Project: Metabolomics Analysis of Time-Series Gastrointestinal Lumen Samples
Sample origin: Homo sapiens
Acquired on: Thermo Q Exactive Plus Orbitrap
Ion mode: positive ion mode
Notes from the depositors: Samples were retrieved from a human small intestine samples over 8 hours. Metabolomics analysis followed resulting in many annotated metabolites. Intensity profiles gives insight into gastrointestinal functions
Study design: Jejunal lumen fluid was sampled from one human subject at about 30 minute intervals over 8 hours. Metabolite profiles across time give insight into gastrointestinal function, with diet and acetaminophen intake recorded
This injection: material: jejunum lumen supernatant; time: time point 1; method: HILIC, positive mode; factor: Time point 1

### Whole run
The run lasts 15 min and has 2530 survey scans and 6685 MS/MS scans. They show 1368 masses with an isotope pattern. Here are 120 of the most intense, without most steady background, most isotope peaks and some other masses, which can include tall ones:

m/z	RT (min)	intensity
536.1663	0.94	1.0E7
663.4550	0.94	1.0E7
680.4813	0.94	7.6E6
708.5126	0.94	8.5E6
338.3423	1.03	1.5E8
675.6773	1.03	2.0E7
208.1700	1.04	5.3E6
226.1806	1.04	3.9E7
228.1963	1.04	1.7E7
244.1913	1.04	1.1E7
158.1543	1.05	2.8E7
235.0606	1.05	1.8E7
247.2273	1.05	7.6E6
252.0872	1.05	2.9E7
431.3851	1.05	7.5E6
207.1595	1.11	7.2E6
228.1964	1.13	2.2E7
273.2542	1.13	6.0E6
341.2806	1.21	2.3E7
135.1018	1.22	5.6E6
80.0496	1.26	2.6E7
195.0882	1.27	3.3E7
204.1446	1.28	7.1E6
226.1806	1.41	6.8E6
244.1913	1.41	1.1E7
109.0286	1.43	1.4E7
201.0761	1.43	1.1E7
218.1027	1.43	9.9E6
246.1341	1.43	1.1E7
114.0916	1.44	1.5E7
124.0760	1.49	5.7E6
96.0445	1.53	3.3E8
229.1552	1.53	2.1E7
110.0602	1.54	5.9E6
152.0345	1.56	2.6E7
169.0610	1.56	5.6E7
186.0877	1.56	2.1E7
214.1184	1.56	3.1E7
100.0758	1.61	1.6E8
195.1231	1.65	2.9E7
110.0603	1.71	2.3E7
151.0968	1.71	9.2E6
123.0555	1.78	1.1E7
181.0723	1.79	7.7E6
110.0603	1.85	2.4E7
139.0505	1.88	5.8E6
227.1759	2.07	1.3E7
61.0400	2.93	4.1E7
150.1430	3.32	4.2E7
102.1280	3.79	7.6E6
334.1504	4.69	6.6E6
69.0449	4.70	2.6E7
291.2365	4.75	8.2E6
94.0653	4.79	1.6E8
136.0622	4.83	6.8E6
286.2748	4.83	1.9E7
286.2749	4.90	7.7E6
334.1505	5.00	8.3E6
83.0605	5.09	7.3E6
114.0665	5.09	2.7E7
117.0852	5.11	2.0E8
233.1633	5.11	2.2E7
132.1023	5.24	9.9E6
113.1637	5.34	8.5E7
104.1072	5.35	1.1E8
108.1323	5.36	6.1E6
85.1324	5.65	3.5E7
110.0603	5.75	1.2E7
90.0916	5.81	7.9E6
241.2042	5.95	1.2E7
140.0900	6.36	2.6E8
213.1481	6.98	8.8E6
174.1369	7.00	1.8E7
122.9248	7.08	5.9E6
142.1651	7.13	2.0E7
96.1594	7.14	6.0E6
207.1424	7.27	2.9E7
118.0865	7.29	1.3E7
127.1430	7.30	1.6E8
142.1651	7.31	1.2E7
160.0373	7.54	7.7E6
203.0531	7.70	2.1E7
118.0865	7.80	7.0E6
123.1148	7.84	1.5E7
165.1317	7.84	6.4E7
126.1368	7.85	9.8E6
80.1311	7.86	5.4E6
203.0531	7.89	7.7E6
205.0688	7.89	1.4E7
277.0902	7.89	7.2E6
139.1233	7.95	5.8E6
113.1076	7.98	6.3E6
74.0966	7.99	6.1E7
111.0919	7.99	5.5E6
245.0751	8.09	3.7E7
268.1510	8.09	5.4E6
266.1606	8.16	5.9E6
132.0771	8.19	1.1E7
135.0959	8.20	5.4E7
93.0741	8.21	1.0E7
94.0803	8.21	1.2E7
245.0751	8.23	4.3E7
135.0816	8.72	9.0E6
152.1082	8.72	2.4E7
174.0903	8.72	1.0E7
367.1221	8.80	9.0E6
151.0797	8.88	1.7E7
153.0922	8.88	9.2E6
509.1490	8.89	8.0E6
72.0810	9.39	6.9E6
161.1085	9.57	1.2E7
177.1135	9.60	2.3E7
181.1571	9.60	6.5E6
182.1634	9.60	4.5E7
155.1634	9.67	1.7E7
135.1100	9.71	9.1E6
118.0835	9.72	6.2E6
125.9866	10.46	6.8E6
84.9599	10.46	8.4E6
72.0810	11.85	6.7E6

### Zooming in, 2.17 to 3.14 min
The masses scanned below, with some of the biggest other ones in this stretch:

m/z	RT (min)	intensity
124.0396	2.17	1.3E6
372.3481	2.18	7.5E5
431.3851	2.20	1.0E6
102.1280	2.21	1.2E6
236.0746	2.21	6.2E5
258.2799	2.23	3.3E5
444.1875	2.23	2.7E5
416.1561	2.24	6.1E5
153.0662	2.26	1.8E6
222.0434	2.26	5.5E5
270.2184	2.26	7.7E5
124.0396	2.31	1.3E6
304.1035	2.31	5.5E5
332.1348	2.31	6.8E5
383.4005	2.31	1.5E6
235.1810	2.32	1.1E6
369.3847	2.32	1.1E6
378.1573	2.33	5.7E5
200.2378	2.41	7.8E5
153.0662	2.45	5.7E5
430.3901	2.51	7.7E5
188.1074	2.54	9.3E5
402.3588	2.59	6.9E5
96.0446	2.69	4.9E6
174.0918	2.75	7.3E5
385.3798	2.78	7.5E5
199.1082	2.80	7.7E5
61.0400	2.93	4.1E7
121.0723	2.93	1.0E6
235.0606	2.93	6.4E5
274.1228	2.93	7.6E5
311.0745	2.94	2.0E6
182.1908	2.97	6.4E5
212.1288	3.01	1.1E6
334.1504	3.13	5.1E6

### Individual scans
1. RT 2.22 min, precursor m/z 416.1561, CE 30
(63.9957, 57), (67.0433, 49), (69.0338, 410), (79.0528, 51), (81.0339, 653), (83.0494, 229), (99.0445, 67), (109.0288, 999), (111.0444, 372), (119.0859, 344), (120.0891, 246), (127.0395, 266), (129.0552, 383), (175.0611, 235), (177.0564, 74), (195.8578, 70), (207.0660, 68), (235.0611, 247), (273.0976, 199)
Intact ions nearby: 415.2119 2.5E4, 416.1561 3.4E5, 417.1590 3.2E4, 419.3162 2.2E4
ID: Composition C18H26NO10+; not identified further. Confidence 0.94.
Fragment ions:
69.0338 = C4H5O+
81.0339 = C5H5O+
83.0494 = C5H7O+
99.0445 = C5H7O2+
109.0288 = C6H5O2+
111.0444 = C6H7O2+
119.0859 = C9H11+
127.0395 = C6H7O3+
129.0552 = C6H9O3+
175.0611 = C7H11O5+
207.0660 = C11H11O4+
235.0611 = C12H11O5+
273.0976 = C12H17O7+

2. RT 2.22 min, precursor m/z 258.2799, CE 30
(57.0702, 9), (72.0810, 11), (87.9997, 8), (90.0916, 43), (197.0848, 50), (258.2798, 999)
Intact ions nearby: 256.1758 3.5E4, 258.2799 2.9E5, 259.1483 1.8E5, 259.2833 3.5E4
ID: Best ion formula, uncertain: C16H36NO+. Confidence 0.89.
Ranked candidates for C16H36NO [M]+:
0.24 dodecyl-(2-hydroxyethyl)-dimethylazanium, CCCCCCCCCCCC[N+](C)(C)CCO
0.76 something else
Fragment ions:
57.0702 = C4H9+
72.0810 = C4H10N+
90.0916 = C4H12NO+
258.2798 = C16H36NO+ precursor

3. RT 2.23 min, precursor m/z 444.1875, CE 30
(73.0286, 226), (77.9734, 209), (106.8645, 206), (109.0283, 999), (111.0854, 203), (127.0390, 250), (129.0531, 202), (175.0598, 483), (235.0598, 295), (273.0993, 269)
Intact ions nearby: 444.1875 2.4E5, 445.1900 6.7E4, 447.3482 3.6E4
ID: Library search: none. Formula: undetermined. Small ions: 127.0390 C6H7O3+, 109.0283 C6H5O2+, 73.0286 C3H5O2+.

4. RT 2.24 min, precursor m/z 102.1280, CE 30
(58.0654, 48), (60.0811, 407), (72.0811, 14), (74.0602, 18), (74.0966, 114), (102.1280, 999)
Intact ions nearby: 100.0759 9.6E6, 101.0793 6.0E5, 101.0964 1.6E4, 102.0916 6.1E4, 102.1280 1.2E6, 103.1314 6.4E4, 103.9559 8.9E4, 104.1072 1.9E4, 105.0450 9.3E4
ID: Composition C6H16N+; not identified further. Confidence 1.00. Likely class: Organonitrogen compounds.
Fragment ions:
58.0654 = C3H8N+
60.0811 = C3H10N+
74.0966 = C4H12N+
102.1280 = C6H16N+ precursor

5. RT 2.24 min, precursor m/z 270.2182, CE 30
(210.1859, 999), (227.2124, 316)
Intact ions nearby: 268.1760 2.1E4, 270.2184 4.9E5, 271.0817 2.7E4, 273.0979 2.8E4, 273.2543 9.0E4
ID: C14H28N3O2+; most likely C14H27N3O2 as [M+H]+. No structure assigned. Confidence 0.89.
Fragment ions:
210.1859 = C13H24NO+
227.2124 = C13H27N2O+

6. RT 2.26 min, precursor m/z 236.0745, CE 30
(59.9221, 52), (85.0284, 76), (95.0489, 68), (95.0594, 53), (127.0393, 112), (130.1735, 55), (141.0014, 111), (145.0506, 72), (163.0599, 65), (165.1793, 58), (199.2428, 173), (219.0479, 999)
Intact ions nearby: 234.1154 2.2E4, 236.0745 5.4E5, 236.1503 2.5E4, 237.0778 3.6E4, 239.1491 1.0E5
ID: [M+NH4]+ of C12H10O2S, probably Diphenylsulfone, O=S(=O)(c1ccccc1)c1ccccc1. This scan alone may not settle the call. Confidence 0.89.
Ranked candidates for C12H10O2S [M+NH4]+:
0.89 Diphenylsulfone, O=S(=O)(c1ccccc1)c1ccccc1
0.11 something else
Fragment ions:
85.0284 = C4H5O2+
95.0489 = C6H7O+
141.0014 = C6H5O2S+ from *S(=O)(=O)c1ccccc1
219.0479 = C12H11O2S+

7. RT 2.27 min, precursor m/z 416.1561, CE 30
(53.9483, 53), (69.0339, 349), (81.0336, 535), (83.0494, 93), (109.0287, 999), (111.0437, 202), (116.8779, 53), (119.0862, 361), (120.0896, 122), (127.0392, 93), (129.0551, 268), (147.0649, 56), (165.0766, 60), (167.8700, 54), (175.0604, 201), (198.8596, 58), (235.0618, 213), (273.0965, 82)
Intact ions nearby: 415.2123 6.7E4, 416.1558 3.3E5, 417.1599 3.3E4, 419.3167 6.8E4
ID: C18H26NO10+; most likely C18H22O10 as [M+NH4]+. No structure assigned. Confidence 0.85.
Fragment ions:
69.0339 = C4H5O+
81.0336 = C5H5O+
83.0494 = C5H7O+
109.0287 = C6H5O2+
111.0437 = C6H7O2+
119.0862 = C9H11+
127.0392 = C6H7O3+
129.0551 = C6H9O3+
147.0649 = C6H11O4+
165.0766 = C6H13O5+
175.0604 = C7H11O5+

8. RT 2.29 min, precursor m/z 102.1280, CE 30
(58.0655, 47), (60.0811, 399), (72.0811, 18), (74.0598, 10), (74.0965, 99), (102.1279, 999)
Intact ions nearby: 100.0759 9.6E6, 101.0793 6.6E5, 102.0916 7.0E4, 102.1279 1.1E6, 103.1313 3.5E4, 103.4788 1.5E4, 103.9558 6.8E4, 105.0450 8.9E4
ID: Composition C6H16N+; not identified further. Confidence 1.00. Likely class: Organonitrogen compounds.
Fragment ions:
58.0655 = C3H8N+
60.0811 = C3H10N+
72.0811 = C4H10N+
74.0965 = C4H12N+
102.1279 = C6H16N+ precursor

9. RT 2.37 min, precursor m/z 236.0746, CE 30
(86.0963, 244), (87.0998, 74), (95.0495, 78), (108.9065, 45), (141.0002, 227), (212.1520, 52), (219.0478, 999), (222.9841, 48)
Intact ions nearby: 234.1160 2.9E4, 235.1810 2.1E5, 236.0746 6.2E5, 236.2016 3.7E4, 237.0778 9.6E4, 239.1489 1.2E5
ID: Best structure, with high confidence: Diphenylsulfone, O=S(=O)(c1ccccc1)c1ccccc1 (C12H10O2S, [M+NH4]+). Confidence 0.93. Likely class: Benzene and substituted derivatives.
Ranked candidates for C12H10O2S [M+NH4]+:
0.93 Diphenylsulfone, O=S(=O)(c1ccccc1)c1ccccc1
0.07 something else
Fragment ions:
95.0495 = C6H7O+
141.0002 = C6H5O2S+ from *S(=O)(=O)c1ccccc1
219.0478 = C12H11O2S+

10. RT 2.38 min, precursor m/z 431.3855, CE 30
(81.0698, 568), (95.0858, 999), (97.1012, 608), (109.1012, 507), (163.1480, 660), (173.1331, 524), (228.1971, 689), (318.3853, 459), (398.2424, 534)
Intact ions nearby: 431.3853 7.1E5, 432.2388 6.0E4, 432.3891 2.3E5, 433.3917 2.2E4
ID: Precursor ion composition C24H51N2O4+; no structure assigned.
Fragment ions:
81.0698 = C6H9+
95.0858 = C7H11+
97.1012 = C7H13+
109.1012 = C8H13+
163.1480 = C12H19+
173.1331 = C13H17+
228.1971 = C13H26NO2+

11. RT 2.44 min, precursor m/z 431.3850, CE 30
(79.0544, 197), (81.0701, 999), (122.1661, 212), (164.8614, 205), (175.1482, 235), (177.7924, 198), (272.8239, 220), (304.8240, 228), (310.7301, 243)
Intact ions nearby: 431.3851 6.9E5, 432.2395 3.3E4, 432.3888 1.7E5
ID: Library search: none. Ranked ion formulas (unconfirmed): C24H51N2O4+, score 0.44. Small ions: 81.0701 C6H9+, 79.0544 C6H7+.

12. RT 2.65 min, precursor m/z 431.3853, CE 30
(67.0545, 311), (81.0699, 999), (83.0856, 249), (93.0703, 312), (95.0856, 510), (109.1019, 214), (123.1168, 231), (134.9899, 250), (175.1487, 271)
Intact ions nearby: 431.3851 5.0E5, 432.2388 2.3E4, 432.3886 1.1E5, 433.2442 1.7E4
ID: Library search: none. Formula: undetermined. Small ions: 123.1168 C9H15+, 109.1019 C8H13+, 95.0856 C7H11+, 93.0703 C7H9+, 83.0856 C6H11+, 81.0699 C6H9+, 67.0545 C5H7+.

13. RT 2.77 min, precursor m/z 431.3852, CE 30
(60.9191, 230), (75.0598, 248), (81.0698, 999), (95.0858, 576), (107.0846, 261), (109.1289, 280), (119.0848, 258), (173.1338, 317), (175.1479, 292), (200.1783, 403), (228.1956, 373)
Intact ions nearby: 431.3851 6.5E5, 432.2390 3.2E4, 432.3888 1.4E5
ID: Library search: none. Formula: undetermined. Small ions: 95.0858 C7H11+, 81.0698 C6H9+.

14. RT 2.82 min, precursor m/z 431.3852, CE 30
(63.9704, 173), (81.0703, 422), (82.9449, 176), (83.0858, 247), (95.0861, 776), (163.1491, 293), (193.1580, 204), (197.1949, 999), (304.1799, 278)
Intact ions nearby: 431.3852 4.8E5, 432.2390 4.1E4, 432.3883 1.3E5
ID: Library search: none. Formula: undetermined. Small ions: 95.0861 C7H11+, 83.0858 C6H11+, 81.0703 C6H9+.

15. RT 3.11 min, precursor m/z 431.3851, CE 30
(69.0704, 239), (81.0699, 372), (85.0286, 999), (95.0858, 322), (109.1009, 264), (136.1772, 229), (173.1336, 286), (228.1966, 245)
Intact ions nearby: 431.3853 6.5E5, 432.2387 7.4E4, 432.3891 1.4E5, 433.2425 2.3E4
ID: Formula only (level 4): ion C24H51N2O4+; adduct uncertain.
Fragment ions:
69.0704 = C5H9+
81.0699 = C6H9+
85.0286 = C4H5O2+
95.0858 = C7H11+
109.1009 = C8H13+
173.1336 = C13H17+
228.1966 = C13H26NO2+

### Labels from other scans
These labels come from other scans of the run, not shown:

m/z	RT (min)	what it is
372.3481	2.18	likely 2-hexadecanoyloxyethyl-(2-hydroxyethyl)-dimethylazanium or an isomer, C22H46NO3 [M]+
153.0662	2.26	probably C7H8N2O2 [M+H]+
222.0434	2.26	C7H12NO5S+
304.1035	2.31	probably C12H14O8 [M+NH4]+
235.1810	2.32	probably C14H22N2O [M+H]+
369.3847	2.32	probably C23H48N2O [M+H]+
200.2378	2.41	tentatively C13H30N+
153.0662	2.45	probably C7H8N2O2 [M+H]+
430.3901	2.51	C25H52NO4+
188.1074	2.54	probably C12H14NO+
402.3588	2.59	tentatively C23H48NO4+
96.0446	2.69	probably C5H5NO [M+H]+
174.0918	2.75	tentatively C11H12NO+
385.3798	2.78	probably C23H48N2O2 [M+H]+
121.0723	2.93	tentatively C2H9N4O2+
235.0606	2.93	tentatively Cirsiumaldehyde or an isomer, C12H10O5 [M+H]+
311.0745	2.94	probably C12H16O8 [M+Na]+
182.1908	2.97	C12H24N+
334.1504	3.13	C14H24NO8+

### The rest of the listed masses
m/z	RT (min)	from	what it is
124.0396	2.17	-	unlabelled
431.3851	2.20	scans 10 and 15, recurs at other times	C24H51N2O4+ (perhaps background, or a peak's tail)
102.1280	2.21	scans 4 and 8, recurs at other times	C6H16N+ (perhaps background, or a peak's tail)
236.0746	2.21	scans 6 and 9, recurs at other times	likely Diphenylsulfone, C12H10O2S [M+NH4]+, usually a lab contaminant (perhaps background, or a peak's tail)
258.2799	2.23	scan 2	tentatively C16H36NO+
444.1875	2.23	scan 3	unlabelled
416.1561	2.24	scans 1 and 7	probably C18H22O10 [M+NH4]+
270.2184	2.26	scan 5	probably C14H27N3O2 [M+H]+
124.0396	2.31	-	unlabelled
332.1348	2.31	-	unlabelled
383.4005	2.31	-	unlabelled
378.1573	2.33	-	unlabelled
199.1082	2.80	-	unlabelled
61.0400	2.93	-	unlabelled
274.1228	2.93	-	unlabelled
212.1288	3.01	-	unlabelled